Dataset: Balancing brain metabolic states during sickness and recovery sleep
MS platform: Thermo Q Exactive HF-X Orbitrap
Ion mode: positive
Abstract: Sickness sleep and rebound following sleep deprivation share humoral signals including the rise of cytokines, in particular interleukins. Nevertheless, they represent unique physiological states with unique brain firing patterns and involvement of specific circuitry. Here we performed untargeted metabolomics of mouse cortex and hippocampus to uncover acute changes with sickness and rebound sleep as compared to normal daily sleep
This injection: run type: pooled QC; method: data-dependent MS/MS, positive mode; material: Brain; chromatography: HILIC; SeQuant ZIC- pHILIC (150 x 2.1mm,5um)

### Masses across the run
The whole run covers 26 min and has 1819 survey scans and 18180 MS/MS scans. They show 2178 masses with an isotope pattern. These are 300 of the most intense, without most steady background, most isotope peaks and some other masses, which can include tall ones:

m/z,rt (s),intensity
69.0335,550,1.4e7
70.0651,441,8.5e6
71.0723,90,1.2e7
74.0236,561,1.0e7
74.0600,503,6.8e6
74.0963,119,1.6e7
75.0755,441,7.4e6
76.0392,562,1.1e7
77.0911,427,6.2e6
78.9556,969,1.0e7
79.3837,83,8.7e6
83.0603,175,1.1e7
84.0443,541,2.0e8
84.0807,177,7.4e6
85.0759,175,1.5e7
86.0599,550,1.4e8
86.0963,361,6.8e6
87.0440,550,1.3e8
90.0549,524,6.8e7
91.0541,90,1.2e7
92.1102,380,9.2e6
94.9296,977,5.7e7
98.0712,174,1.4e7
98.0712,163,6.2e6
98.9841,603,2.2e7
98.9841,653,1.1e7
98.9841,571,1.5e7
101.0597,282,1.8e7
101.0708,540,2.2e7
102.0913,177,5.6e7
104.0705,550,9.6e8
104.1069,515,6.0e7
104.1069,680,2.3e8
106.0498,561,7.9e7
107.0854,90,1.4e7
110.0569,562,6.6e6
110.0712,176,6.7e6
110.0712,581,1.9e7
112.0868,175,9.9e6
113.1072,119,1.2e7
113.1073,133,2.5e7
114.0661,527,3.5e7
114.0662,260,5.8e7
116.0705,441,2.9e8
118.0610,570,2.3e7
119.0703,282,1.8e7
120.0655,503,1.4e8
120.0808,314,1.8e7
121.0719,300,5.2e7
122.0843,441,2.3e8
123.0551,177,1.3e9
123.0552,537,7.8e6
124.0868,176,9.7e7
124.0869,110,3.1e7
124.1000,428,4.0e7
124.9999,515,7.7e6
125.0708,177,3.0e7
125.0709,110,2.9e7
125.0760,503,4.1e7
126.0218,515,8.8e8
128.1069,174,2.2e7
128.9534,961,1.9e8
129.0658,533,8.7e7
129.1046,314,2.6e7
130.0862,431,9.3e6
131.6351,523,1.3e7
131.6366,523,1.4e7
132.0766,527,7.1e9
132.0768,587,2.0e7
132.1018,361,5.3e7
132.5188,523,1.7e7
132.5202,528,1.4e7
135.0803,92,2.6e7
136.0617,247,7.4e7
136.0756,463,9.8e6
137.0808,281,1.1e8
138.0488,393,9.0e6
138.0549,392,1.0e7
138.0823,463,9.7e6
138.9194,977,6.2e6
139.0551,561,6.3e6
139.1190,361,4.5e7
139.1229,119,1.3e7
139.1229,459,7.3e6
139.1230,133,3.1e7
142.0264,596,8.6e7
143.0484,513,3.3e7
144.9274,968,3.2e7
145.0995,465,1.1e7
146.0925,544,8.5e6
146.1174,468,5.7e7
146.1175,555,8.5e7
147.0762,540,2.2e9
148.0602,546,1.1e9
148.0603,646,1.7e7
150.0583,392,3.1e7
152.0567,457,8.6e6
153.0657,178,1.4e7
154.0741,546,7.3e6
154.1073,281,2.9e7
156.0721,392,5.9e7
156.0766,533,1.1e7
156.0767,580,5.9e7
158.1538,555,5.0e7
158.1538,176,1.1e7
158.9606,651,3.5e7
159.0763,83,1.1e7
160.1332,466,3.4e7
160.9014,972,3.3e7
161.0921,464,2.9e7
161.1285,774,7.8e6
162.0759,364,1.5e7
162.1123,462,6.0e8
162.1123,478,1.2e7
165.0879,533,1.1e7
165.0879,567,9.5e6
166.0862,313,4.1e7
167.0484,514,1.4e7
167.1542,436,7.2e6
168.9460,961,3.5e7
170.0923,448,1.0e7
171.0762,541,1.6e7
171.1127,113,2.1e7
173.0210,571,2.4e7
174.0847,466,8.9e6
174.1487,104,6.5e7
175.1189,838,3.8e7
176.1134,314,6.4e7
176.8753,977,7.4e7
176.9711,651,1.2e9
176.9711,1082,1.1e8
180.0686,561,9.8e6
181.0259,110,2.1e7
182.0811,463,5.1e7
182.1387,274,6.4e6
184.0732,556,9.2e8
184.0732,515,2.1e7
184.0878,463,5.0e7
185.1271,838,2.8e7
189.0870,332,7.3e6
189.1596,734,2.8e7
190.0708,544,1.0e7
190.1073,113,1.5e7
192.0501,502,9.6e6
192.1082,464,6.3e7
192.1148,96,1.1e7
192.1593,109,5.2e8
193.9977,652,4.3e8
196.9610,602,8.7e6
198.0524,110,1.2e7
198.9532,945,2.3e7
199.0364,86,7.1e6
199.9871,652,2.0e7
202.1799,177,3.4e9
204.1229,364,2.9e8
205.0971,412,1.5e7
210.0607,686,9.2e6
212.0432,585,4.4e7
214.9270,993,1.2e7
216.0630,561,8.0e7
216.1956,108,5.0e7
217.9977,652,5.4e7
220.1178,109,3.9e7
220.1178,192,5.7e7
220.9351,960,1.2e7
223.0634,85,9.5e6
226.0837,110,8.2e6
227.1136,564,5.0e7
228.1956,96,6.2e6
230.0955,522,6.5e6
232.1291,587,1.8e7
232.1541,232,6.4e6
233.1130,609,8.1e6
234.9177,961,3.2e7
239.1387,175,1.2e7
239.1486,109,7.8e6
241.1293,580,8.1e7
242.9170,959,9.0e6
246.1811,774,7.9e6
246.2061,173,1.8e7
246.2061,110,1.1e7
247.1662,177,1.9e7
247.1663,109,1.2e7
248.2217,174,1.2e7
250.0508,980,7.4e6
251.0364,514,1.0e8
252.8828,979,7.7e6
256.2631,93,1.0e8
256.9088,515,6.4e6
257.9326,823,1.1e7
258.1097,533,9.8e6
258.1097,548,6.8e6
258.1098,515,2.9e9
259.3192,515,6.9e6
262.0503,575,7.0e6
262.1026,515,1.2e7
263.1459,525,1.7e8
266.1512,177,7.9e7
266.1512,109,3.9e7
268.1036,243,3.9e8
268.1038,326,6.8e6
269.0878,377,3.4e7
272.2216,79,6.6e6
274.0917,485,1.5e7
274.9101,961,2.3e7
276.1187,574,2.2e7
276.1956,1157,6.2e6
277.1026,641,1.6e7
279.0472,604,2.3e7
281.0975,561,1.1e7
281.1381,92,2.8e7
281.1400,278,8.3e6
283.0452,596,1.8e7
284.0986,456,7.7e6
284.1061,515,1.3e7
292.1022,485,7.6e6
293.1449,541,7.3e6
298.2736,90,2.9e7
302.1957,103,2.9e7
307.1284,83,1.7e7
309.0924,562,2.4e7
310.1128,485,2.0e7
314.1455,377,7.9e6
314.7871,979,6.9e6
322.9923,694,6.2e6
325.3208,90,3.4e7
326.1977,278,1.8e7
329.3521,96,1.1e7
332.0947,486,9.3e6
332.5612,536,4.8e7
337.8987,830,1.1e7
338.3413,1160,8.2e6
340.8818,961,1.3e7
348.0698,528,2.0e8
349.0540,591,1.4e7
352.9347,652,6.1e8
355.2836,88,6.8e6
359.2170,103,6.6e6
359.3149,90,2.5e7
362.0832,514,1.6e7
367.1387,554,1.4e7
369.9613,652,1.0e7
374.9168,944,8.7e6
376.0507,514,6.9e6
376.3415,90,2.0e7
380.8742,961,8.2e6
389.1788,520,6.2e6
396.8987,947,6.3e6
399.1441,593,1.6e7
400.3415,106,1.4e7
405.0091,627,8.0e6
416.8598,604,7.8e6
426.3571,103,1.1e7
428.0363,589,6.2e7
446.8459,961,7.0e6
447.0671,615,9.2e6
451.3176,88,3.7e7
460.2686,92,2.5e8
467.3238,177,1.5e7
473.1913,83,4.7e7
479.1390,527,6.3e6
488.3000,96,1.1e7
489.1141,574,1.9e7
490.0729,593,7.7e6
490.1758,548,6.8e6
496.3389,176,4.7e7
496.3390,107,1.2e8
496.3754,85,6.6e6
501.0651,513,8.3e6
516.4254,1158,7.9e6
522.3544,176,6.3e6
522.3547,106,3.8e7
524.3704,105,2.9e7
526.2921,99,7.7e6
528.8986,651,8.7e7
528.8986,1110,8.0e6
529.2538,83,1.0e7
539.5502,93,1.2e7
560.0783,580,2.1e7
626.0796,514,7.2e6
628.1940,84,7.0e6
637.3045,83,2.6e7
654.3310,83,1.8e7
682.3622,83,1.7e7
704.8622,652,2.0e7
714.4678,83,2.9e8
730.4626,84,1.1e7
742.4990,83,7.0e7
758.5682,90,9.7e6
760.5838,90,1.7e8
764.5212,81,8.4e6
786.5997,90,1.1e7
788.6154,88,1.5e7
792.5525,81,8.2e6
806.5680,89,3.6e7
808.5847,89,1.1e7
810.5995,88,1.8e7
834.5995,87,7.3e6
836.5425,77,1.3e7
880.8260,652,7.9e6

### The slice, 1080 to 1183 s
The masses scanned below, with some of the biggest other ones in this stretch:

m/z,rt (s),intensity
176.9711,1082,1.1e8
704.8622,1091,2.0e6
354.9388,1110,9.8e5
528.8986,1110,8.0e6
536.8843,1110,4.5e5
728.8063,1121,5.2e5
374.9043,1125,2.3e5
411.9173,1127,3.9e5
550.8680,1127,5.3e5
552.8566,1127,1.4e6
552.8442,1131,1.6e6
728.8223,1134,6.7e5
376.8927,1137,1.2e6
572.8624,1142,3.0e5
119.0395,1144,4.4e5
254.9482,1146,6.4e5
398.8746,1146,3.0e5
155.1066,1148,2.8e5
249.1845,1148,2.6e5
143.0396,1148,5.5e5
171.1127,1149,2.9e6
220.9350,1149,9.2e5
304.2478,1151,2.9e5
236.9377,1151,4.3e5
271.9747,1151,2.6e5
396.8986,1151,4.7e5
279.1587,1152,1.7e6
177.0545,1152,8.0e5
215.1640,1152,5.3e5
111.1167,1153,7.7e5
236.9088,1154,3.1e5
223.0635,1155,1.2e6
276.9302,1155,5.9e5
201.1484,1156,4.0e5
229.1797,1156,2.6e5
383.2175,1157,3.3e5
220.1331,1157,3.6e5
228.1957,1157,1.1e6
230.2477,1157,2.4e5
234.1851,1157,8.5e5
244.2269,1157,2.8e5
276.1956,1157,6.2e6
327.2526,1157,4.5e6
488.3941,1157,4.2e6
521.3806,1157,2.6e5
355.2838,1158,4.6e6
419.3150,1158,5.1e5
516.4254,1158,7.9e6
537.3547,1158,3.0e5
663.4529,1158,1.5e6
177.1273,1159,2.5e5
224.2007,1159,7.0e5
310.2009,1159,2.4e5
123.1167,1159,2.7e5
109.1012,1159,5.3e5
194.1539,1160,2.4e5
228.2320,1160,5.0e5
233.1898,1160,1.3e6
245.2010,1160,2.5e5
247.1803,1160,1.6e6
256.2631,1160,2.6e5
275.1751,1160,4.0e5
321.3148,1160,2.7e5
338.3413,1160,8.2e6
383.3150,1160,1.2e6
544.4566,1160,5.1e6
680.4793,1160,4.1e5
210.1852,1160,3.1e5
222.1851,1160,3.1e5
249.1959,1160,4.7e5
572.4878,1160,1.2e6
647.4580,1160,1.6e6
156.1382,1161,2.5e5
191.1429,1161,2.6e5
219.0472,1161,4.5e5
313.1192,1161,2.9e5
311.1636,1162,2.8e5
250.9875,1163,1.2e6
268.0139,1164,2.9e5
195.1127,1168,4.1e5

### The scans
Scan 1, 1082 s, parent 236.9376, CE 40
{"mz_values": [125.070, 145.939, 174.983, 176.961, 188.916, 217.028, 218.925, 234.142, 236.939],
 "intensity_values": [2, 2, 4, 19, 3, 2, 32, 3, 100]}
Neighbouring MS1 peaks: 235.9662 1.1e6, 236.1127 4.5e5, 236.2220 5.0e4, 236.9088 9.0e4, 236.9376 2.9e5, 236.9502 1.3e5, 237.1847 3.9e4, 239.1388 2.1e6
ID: Likely inorganic or metal-containing ion. Confidence 0.80.

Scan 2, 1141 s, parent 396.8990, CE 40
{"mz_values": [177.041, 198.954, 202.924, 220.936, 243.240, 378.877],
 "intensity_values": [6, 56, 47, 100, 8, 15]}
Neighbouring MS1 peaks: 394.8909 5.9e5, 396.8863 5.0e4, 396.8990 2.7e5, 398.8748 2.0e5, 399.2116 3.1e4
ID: Likely inorganic or metal-containing ion. Confidence 0.80.

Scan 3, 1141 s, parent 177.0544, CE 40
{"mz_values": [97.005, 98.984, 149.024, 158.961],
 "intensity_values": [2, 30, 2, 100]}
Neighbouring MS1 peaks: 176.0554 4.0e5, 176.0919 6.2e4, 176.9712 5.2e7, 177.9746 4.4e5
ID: Likely calcium adduct ion: CaC4H13N2O3+. Confidence 0.64. The spectrum may be mixed.

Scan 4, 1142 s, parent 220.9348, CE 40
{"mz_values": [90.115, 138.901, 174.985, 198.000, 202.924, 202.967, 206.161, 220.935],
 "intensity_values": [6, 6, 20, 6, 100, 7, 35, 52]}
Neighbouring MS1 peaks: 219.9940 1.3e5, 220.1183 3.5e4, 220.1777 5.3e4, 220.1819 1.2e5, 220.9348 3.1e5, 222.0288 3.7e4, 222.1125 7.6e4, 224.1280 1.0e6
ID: Likely inorganic or metal-containing ion. Confidence 0.80.

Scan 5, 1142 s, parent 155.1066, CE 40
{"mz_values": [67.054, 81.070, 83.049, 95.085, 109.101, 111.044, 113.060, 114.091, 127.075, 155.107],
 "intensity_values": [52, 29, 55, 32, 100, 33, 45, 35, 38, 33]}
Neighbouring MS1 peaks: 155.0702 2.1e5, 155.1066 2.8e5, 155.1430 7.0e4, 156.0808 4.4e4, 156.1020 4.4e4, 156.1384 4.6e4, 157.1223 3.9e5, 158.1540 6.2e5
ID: Likely formula C9H14O2 ([M+H]+, ion C9H15O2+). Confidence 0.87. The spectrum may be mixed.
Peak formulas, by exact mass:
  m/z 67.054 C5H7+
  m/z 81.070 C6H9+
  m/z 83.049 C5H7O+
  m/z 95.085 C7H11+
  m/z 109.101 C8H13+
  m/z 111.044 C6H7O2+
  m/z 113.060 C6H9O2+
  m/z 127.075 C7H11O2+
  m/z 155.107 C9H15O2+ (precursor)

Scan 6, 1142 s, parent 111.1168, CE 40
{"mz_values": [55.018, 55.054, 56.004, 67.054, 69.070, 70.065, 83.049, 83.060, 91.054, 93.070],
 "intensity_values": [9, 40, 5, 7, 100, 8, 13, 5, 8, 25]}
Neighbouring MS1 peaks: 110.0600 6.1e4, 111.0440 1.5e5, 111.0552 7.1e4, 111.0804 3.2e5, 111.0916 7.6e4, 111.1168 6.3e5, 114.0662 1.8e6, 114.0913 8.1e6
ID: Composition C8H15+; not identified further. Confidence 0.97.
Peak formulas, by exact mass:
  m/z 55.054 C4H7+
  m/z 67.054 C5H7+
  m/z 69.070 C5H9+

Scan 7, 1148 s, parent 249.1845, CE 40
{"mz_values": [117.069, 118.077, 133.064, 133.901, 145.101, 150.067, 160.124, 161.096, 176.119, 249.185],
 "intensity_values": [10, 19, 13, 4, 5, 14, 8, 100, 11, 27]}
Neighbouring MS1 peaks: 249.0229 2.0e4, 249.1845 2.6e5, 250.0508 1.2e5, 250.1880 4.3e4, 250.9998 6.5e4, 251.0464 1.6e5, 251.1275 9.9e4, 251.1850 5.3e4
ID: Composition C16H25O2+; not identified further. Confidence 0.98. Class: Organooxygen compounds.
Peak formulas, by exact mass:
  m/z 117.069 C9H9+
  m/z 118.077 C9H10+•
  m/z 133.064 C9H9O+
  m/z 145.101 C11H13+
  m/z 150.067 C9H10O2+•
  m/z 161.096 C11H13O+
  m/z 176.119 C12H16O+•
  m/z 249.185 C16H25O2+ (precursor)

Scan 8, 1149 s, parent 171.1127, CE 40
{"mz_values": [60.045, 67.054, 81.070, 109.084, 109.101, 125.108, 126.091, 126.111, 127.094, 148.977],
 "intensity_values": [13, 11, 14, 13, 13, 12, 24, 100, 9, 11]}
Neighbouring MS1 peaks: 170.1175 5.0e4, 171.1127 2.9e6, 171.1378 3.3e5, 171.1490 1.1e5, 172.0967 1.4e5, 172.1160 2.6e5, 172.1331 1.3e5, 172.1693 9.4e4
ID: Likely formula C8H14N2O2 ([M+H]+, ion C8H15N2O2+). Some main peaks are unassigned, so the spectrum may be mixed.

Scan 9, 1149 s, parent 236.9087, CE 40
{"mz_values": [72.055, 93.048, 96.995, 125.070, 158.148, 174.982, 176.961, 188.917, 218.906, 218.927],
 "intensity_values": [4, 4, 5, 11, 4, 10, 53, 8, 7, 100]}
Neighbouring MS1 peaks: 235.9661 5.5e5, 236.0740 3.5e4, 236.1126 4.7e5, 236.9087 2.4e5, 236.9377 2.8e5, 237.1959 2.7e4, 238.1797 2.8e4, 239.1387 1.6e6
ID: Ion formula probably CH5KNaO6P2+. This ion alone may not settle the call. The spectrum may be mixed.

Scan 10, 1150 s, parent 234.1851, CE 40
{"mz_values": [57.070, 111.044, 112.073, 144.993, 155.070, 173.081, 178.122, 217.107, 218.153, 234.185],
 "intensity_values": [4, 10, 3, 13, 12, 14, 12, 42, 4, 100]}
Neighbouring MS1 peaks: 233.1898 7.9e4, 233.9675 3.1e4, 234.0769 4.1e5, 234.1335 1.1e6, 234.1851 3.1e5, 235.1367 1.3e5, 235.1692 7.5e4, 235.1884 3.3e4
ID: Ion formula probably C15H24NO+. May be an in-source fragment. The spectrum may be mixed.

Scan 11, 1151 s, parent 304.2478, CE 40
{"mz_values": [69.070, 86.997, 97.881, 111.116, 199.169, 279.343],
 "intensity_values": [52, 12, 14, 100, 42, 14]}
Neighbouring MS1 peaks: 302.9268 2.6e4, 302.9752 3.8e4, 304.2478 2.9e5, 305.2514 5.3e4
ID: Likely 2,2,4-Trimethyl-1,3-pentadienol diisobutyrate, CC(C)C(=O)OCC(C)(C)C(OC(=O)C(C)C)C(C)C or a close isomer (C16H30O4, [M+NH4]+). Confidence 0.80. Class: Carboxylic acids and derivatives.
Peak formulas, by exact mass:
  m/z 69.070 C5H9+
  m/z 111.116 C8H15+
  m/z 199.169 C12H23O2+
Structure candidates for C16H30O4 [M+NH4]+, most likely first:
  2,2,4-Trimethyl-1,3-pentadienol diisobutyrate, CC(C)C(=O)OCC(C)(C)C(OC(=O)C(C)C)C(C)C (44%)
  something else (56%)

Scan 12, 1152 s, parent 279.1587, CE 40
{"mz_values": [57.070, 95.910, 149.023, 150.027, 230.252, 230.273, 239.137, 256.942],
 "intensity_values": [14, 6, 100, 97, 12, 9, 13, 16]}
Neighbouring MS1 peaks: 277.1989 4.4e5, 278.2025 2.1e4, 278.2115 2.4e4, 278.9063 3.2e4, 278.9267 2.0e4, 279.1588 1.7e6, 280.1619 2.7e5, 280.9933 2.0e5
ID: Tentatively Dibutyl phthalate, CCCCOC(=O)c1ccccc1C(=O)OCCCC or a related isomer (C16H22O4, [M+H]+). Some main peaks are unassigned, so the spectrum may be mixed.

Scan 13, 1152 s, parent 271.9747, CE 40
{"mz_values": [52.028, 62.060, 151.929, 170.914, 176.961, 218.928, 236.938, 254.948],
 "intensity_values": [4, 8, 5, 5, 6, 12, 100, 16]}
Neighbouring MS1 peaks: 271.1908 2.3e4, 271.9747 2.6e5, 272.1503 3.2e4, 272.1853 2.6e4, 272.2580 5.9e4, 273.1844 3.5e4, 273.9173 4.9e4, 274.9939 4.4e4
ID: Losses from the precursor: NH3 to 254.948, H2O + NH3 to 236.938. Low-mass fragments fit 62.060 C2H8NO+. Tentative formulas, best first: C7H8NNaO5PS+, score 0.97. If right, neutral C7H8NO5PS, [M+Na]+.

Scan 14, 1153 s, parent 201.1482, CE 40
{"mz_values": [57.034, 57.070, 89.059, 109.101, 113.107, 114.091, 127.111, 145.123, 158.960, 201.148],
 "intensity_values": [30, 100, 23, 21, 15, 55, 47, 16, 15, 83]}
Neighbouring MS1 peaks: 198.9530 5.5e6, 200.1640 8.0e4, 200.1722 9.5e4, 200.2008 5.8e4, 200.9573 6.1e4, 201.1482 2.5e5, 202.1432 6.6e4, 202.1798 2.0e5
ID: Composition C11H21O3+; not identified further. Confidence 1.00.
Peak formulas, by exact mass:
  m/z 57.034 C3H5O+
  m/z 57.070 C4H9+
  m/z 109.101 C8H13+
  m/z 127.111 C8H15O+
  m/z 145.123 C8H17O2+
  m/z 201.148 C11H21O3+ (precursor)

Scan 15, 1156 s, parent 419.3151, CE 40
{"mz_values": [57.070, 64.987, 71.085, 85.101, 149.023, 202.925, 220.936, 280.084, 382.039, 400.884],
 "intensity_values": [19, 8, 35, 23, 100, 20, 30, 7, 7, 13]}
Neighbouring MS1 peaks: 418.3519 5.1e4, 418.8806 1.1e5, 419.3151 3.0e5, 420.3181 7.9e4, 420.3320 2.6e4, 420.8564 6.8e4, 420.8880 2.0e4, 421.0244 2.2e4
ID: Likely formula C26H42O4 ([M+H]+, ion C26H43O4+). Confidence 0.94. Class: Benzene and substituted derivatives.
Peak formulas, by exact mass:
  m/z 57.070 C4H9+
  m/z 71.085 C5H11+
  m/z 85.101 C6H13+
  m/z 149.023 C8H5O3+

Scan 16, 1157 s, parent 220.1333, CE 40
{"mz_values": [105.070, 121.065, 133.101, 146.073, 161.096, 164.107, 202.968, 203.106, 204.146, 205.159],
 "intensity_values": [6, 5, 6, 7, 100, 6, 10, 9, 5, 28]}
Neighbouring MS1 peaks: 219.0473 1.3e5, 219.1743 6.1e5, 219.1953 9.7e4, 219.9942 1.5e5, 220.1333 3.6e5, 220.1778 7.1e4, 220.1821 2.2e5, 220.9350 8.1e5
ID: Composition C13H18NO2+; not identified further. Confidence 0.98.
Peak formulas, by exact mass:
  m/z 105.070 C8H9+
  m/z 121.065 C8H9O+
  m/z 133.101 C10H13+
  m/z 161.096 C11H13O+
  m/z 164.107 C10H14NO+
  m/z 203.106 C13H15O2+

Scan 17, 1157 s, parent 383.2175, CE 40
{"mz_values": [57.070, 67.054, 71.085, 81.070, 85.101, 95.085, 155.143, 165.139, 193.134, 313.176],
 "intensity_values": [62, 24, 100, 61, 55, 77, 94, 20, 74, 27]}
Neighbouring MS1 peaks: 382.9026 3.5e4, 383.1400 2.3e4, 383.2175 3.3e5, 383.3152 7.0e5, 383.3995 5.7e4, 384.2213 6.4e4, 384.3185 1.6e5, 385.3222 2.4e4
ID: Tentative formulas, best first: C19H31N2O6+, score 0.94. If right, neutral C19H30N2O6, [M+H]+. Assuming C19H31N2O6+: peaks explained: 313.176 C15H25N2O5+, 193.134 C11H17N2O+, 165.139 C10H17N2+, 155.143 C10H19O+, 95.085 C7H11+, 85.101 C6H13+, 81.070 C6H9+, 71.085 C5H11+, 67.054 C5H7+, 57.070 C4H9+. The spectrum may be mixed.

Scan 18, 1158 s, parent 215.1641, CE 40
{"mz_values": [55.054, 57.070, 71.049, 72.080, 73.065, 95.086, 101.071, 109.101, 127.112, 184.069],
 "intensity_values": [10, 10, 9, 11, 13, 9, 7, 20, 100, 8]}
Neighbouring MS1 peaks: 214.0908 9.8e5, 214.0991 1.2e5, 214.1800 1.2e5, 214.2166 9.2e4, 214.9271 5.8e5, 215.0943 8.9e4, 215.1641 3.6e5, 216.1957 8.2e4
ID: Composition C12H23O3+; not identified further. Confidence 0.96.
Peak formulas, by exact mass:
  m/z 55.054 C4H7+
  m/z 57.070 C4H9+
  m/z 71.049 C4H7O+
  m/z 73.065 C4H9O+
  m/z 95.086 C7H11+
  m/z 109.101 C8H13+
  m/z 127.112 C8H15O+

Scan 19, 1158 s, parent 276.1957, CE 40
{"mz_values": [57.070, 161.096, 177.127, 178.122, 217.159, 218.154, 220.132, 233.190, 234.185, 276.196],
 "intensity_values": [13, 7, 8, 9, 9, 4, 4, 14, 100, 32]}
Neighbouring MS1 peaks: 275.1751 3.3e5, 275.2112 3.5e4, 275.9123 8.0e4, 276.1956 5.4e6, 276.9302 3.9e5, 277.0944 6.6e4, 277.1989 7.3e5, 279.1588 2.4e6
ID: Composition C17H26NO2+; not identified further. Confidence 0.93.
Peak formulas, by exact mass:
  m/z 57.070 C4H9+
  m/z 161.096 C11H13O+
  m/z 177.127 C12H17O+
  m/z 178.122 C11H16NO+
  m/z 217.159 C15H21O+
  m/z 233.190 C16H25O+
  m/z 234.185 C15H24NO+
  m/z 276.196 C17H26NO2+ (precursor)

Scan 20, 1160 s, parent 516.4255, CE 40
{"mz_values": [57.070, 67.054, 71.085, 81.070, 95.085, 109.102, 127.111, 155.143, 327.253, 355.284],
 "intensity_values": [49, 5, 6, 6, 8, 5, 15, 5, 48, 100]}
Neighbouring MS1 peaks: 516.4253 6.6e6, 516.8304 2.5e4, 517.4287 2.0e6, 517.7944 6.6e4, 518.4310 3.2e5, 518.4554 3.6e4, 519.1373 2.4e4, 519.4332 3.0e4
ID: Likely formula C29H54O6 ([M+NH4]+, ion C29H58NO6+). Confidence 0.98. Class: Glycerolipids.
Peak formulas, by exact mass:
  m/z 57.070 C4H9+
  m/z 67.054 C5H7+
  m/z 71.085 C5H11+
  m/z 81.070 C6H9+
  m/z 95.085 C7H11+
  m/z 109.102 C8H13+
  m/z 127.111 C8H15O+
  m/z 155.143 C10H19O+
  m/z 327.253 C19H35O4+
  m/z 355.284 C21H39O4+

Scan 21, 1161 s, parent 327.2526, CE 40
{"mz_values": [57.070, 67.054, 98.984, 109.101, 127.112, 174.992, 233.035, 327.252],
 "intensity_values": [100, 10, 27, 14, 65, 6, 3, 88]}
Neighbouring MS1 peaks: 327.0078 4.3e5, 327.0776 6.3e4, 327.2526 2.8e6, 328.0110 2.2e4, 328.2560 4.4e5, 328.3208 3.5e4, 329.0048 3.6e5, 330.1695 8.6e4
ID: Elutes with scan 20, whose fragments include this mass, so it may be a piece formed before the scan. Without that clue: Composition C19H35O4+; not identified further. May be an in-source fragment. Confidence 0.96.
Peak formulas, by exact mass:
  m/z 57.070 C4H9+
  m/z 67.054 C5H7+
  m/z 109.101 C8H13+
  m/z 127.112 C8H15O+
  m/z 327.252 C19H35O4+ (precursor)

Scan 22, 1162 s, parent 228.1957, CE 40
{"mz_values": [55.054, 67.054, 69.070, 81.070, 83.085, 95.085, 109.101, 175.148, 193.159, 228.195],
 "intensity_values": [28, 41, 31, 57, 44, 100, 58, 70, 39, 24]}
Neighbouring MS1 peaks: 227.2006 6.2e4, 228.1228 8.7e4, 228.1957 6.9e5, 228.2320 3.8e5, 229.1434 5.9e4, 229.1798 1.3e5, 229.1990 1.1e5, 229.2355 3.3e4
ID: Composition C13H26NO2+; not identified further. Confidence 1.00.
Peak formulas, by exact mass:
  m/z 55.054 C4H7+
  m/z 67.054 C5H7+
  m/z 69.070 C5H9+
  m/z 81.070 C6H9+
  m/z 83.085 C6H11+
  m/z 95.085 C7H11+
  m/z 109.101 C8H13+
  m/z 175.148 C13H19+
  m/z 193.159 C13H21O+
  m/z 228.195 C13H26NO2+ (precursor)

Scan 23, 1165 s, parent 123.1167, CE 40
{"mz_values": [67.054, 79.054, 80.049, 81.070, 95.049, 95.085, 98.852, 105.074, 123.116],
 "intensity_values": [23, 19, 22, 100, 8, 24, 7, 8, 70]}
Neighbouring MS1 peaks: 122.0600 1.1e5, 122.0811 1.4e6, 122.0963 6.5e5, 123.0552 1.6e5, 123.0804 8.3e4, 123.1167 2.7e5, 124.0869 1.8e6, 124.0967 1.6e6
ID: Composition C9H15+; not identified further. Confidence 1.00.
Peak formulas, by exact mass:
  m/z 67.054 C5H7+
  m/z 79.054 C6H7+
  m/z 81.070 C6H9+
  m/z 95.085 C7H11+
  m/z 123.116 C9H15+ (precursor)

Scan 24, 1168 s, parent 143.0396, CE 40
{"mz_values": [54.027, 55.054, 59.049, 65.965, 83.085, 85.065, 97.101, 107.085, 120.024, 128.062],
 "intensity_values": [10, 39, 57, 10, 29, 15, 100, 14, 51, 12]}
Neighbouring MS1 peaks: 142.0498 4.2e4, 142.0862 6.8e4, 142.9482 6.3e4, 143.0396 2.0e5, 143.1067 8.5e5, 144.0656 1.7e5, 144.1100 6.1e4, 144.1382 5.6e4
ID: Not annotated. The spectrum may be mixed.

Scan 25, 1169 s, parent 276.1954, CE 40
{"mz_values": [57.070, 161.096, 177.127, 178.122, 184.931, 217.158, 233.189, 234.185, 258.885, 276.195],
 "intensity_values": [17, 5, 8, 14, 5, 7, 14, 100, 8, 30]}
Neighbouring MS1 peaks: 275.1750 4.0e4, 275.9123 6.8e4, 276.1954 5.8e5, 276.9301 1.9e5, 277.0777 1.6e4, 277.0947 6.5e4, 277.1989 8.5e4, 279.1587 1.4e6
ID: Composition C17H26NO2+; not identified further. Confidence 0.93.
Peak formulas, by exact mass:
  m/z 57.070 C4H9+
  m/z 161.096 C11H13O+
  m/z 177.127 C12H17O+
  m/z 178.122 C11H16NO+
  m/z 217.158 C15H21O+
  m/z 233.189 C16H25O+
  m/z 234.185 C15H24NO+
  m/z 276.195 C17H26NO2+ (precursor)

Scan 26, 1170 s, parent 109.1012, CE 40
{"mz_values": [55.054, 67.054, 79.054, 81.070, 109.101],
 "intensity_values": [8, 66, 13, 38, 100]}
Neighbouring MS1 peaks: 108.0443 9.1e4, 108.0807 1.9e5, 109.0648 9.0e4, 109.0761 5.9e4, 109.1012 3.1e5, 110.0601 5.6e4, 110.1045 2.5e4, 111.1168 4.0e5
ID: Composition C8H13+; not identified further. Confidence 1.00.
Peak formulas, by exact mass:
  m/z 55.054 C4H7+
  m/z 67.054 C5H7+
  m/z 79.054 C6H7+
  m/z 81.070 C6H9+
  m/z 109.101 C8H13+ (precursor)

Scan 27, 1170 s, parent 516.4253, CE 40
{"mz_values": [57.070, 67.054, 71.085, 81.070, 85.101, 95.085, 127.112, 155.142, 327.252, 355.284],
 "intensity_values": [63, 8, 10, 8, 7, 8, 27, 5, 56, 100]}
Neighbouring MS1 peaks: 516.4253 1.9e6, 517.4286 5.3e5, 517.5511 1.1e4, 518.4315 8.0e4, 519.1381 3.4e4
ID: Likely formula C29H54O6 ([M+NH4]+, ion C29H58NO6+). Confidence 0.98. Class: Glycerolipids.
Peak formulas, by exact mass:
  m/z 57.070 C4H9+
  m/z 67.054 C5H7+
  m/z 71.085 C5H11+
  m/z 81.070 C6H9+
  m/z 85.101 C6H13+
  m/z 95.085 C7H11+
  m/z 127.112 C8H15O+
  m/z 155.142 C10H19O+
  m/z 327.252 C19H35O4+
  m/z 355.284 C21H39O4+

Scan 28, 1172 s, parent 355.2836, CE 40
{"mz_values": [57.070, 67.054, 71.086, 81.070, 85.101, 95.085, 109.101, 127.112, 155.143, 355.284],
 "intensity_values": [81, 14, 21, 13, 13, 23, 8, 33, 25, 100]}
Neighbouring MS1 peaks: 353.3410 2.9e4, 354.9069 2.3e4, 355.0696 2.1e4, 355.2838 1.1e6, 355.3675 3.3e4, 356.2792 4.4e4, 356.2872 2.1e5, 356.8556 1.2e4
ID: Comes out with scan 20, which has this ion among its fragments, so it may be a piece broken off in the ion source. Without that clue: Composition C21H39O4+; not identified further. May be an in-source fragment. Confidence 0.98.
Peak formulas, by exact mass:
  m/z 57.070 C4H9+
  m/z 67.054 C5H7+
  m/z 71.086 C5H11+
  m/z 81.070 C6H9+
  m/z 85.101 C6H13+
  m/z 95.085 C7H11+
  m/z 109.101 C8H13+
  m/z 127.112 C8H15O+
  m/z 155.143 C10H19O+
  m/z 355.284 C21H39O4+ (precursor)

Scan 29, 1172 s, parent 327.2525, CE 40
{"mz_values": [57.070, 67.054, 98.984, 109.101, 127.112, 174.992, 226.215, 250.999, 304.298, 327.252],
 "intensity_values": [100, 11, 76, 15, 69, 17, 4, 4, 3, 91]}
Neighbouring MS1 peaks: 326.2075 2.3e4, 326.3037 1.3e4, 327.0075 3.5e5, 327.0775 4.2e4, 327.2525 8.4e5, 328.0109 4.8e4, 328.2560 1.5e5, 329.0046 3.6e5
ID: Comes out with scan 20, whose fragments include this mass, so it may be a piece broken off in the ion source. Going by this scan only: Composition C19H35O4+; not identified further. May be an in-source fragment. Confidence 0.98.
Peak formulas, by exact mass:
  m/z 57.070 C4H9+
  m/z 67.054 C5H7+
  m/z 109.101 C8H13+
  m/z 127.112 C8H15O+
  m/z 327.252 C19H35O4+ (precursor)

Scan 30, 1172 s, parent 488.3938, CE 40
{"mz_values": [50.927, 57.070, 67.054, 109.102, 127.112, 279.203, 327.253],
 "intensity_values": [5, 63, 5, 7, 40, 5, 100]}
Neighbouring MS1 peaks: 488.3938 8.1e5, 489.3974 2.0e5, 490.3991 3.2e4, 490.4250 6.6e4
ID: Composition C27H54NO6+; not identified further. Confidence 1.00.
Peak formulas, by exact mass:
  m/z 57.070 C4H9+
  m/z 67.054 C5H7+
  m/z 109.102 C8H13+
  m/z 127.112 C8H15O+
  m/z 327.253 C19H35O4+

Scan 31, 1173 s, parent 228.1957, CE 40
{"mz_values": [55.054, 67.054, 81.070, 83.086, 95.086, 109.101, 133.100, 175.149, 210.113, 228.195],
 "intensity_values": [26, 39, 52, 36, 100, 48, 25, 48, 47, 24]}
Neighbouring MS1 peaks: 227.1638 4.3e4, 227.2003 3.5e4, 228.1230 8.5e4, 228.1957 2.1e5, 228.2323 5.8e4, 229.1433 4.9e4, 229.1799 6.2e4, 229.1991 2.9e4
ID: Composition C13H26NO2+; not identified further. Confidence 1.00.
Peak formulas, by exact mass:
  m/z 55.054 C4H7+
  m/z 67.054 C5H7+
  m/z 81.070 C6H9+
  m/z 83.086 C6H11+
  m/z 95.086 C7H11+
  m/z 109.101 C8H13+
  m/z 133.100 C10H13+
  m/z 175.149 C13H19+
  m/z 228.195 C13H26NO2+ (precursor)

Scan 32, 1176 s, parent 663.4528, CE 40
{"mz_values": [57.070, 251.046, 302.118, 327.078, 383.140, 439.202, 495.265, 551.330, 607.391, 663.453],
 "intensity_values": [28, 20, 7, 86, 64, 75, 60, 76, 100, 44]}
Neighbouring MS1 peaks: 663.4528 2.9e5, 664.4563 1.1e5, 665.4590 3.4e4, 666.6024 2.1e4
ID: Level 4: C42H63O4P | [M+H]+.
Peak formulas, by exact mass:
  m/z 57.070 C4H9+
  m/z 251.046 C12H12O4P+
  m/z 327.078 C18H16O4P+
  m/z 383.140 C22H24O4P+
  m/z 439.202 C26H32O4P+
  m/z 495.265 C30H40O4P+
  m/z 551.330 C34H48O4P+
  m/z 607.391 C38H56O4P+
  m/z 663.453 C42H64O4P+ (precursor)

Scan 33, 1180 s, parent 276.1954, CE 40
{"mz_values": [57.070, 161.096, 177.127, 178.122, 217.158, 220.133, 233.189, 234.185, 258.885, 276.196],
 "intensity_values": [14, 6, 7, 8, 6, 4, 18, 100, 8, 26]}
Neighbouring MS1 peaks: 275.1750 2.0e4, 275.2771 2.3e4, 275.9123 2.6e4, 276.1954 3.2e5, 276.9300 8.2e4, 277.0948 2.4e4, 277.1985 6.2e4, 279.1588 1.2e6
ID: Composition C17H26NO2+; not identified further. Confidence 0.93.
Peak formulas, by exact mass:
  m/z 57.070 C4H9+
  m/z 161.096 C11H13O+
  m/z 177.127 C12H17O+
  m/z 178.122 C11H16NO+
  m/z 217.158 C15H21O+
  m/z 220.133 C13H18NO2+
  m/z 233.189 C16H25O+
  m/z 234.185 C15H24NO+
  m/z 276.196 C17H26NO2+ (precursor)

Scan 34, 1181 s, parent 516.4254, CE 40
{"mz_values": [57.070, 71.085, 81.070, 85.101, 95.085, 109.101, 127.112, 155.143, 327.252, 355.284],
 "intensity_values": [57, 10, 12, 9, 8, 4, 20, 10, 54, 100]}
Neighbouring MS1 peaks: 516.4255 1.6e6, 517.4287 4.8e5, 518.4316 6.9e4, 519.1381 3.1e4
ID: Likely formula C29H54O6 ([M+NH4]+, ion C29H58NO6+). Confidence 0.98. Class: Glycerolipids.
Peak formulas, by exact mass:
  m/z 57.070 C4H9+
  m/z 71.085 C5H11+
  m/z 81.070 C6H9+
  m/z 85.101 C6H13+
  m/z 95.085 C7H11+
  m/z 109.101 C8H13+
  m/z 127.112 C8H15O+
  m/z 155.143 C10H19O+
  m/z 327.252 C19H35O4+
  m/z 355.284 C21H39O4+

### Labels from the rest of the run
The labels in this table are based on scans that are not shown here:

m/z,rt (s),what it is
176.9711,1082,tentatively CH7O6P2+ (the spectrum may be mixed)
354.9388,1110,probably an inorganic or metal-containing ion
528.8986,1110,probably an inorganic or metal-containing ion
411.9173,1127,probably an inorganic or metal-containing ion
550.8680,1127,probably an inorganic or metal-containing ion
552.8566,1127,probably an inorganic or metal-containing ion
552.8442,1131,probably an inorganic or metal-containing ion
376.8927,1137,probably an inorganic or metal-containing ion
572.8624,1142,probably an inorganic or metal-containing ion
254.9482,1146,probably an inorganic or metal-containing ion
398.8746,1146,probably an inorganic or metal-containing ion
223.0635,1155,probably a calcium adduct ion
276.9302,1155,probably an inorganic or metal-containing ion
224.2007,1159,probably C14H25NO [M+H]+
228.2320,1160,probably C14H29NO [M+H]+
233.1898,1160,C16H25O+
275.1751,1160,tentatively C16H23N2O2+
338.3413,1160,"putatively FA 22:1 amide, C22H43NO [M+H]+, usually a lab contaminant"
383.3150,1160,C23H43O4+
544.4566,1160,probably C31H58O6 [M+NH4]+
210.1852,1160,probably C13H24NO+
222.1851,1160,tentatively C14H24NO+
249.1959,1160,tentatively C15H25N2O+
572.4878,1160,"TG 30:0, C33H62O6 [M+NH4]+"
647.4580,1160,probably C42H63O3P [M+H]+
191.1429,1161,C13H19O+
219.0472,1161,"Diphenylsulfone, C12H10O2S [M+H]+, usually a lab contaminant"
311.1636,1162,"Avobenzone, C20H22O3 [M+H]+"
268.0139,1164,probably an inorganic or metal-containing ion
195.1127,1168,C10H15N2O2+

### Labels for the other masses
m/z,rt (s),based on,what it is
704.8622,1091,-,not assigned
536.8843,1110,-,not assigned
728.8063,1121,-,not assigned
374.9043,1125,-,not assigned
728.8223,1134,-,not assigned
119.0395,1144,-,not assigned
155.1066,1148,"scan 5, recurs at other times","probably C9H14O2 [M+H]+ (the spectrum may be mixed) (perhaps background, or a peak's tail)"
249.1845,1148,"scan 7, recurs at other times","C16H25O2+ (perhaps background, or a peak's tail)"
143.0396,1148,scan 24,not assigned
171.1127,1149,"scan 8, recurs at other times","probably C8H14N2O2 [M+H]+ (the spectrum may be mixed) (perhaps background, or a peak's tail)"
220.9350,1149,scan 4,probably an inorganic or metal-containing ion
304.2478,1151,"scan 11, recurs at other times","likely 2,2,4-Trimethyl-1,3-pentadienol diisobutyrate or an isomer, C16H30O4 [M+NH4]+, usually a lab contaminant (perhaps background, or a peak's tail)"
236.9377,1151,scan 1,probably an inorganic or metal-containing ion
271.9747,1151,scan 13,not assigned
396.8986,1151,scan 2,probably an inorganic or metal-containing ion
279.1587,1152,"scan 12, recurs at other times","tentatively Dibutyl phthalate or an isomer, C16H22O4 [M+H]+ (the spectrum may be mixed), usually a lab contaminant (perhaps background, or a peak's tail)"
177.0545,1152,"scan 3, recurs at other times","probably a calcium adduct ion (perhaps background, or a peak's tail)"
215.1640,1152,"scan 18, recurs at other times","C12H23O3+ (perhaps background, or a peak's tail)"
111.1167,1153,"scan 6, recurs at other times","C8H15+ (perhaps background, or a peak's tail)"
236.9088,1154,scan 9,tentatively CH5KNaO6P2+ (the spectrum may be mixed)
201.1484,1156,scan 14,C11H21O3+
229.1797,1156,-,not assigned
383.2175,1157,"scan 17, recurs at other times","not assigned (perhaps background, or a peak's tail)"
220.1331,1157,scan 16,C13H18NO2+
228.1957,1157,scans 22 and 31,C13H26NO2+
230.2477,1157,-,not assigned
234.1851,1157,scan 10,tentatively C15H24NO+ (the spectrum may be mixed)
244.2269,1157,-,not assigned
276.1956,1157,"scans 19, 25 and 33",C17H26NO2+
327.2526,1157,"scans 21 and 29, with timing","C19H35O4+, probably an in-source fragment of the molecule that gives 516.4254 (C29H54O6)"
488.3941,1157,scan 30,C27H54NO6+
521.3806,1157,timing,probably [M+Na]+ of the molecule that gives 516.4254 (C29H54O6)
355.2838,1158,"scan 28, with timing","C21H39O4+, probably an in-source fragment of the molecule that gives 516.4254 (C29H54O6)"
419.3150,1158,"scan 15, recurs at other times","probably C26H42O4 [M+H]+ (perhaps background, or a peak's tail)"
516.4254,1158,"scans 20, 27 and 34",probably C29H54O6 [M+NH4]+
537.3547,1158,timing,probably [M+K]+ of the molecule that gives 516.4254 (C29H54O6)
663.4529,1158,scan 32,probably C42H63O4P [M+H]+
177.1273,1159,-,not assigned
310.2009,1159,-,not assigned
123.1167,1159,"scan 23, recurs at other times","C9H15+ (perhaps background, or a peak's tail)"
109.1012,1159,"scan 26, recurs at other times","C8H13+ (perhaps background, or a peak's tail)"
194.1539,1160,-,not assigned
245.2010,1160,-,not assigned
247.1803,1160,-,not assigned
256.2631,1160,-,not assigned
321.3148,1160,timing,"probably [M+H-NH3]+ of the molecule that gives 338.3413 (putatively FA 22:1 amide), usually a lab contaminant"
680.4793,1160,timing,probably [M+NH4]+ of the molecule that gives 663.4529 (C42H63O4P)
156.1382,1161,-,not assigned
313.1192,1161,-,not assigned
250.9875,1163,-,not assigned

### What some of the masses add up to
- At 1158 s, 5 masses probably come from one molecule, C29H54O6: 516.4254 [M+NH4]+, 521.3806 [M+Na]+, 537.3547 [M+K]+, 327.2526 fragment and 355.2838 fragment.
- At 1158 s, 2 masses probably come from one molecule, C42H63O4P: 663.4529 [M+H]+ and 680.4793 [M+NH4]+.
- At 1160 s, 2 masses probably come from one molecule, putatively FA 22:1 amide (C22H43NO), usually a lab contaminant: 338.3413 [M+H]+ and 321.3148 [M+H-NH3]+.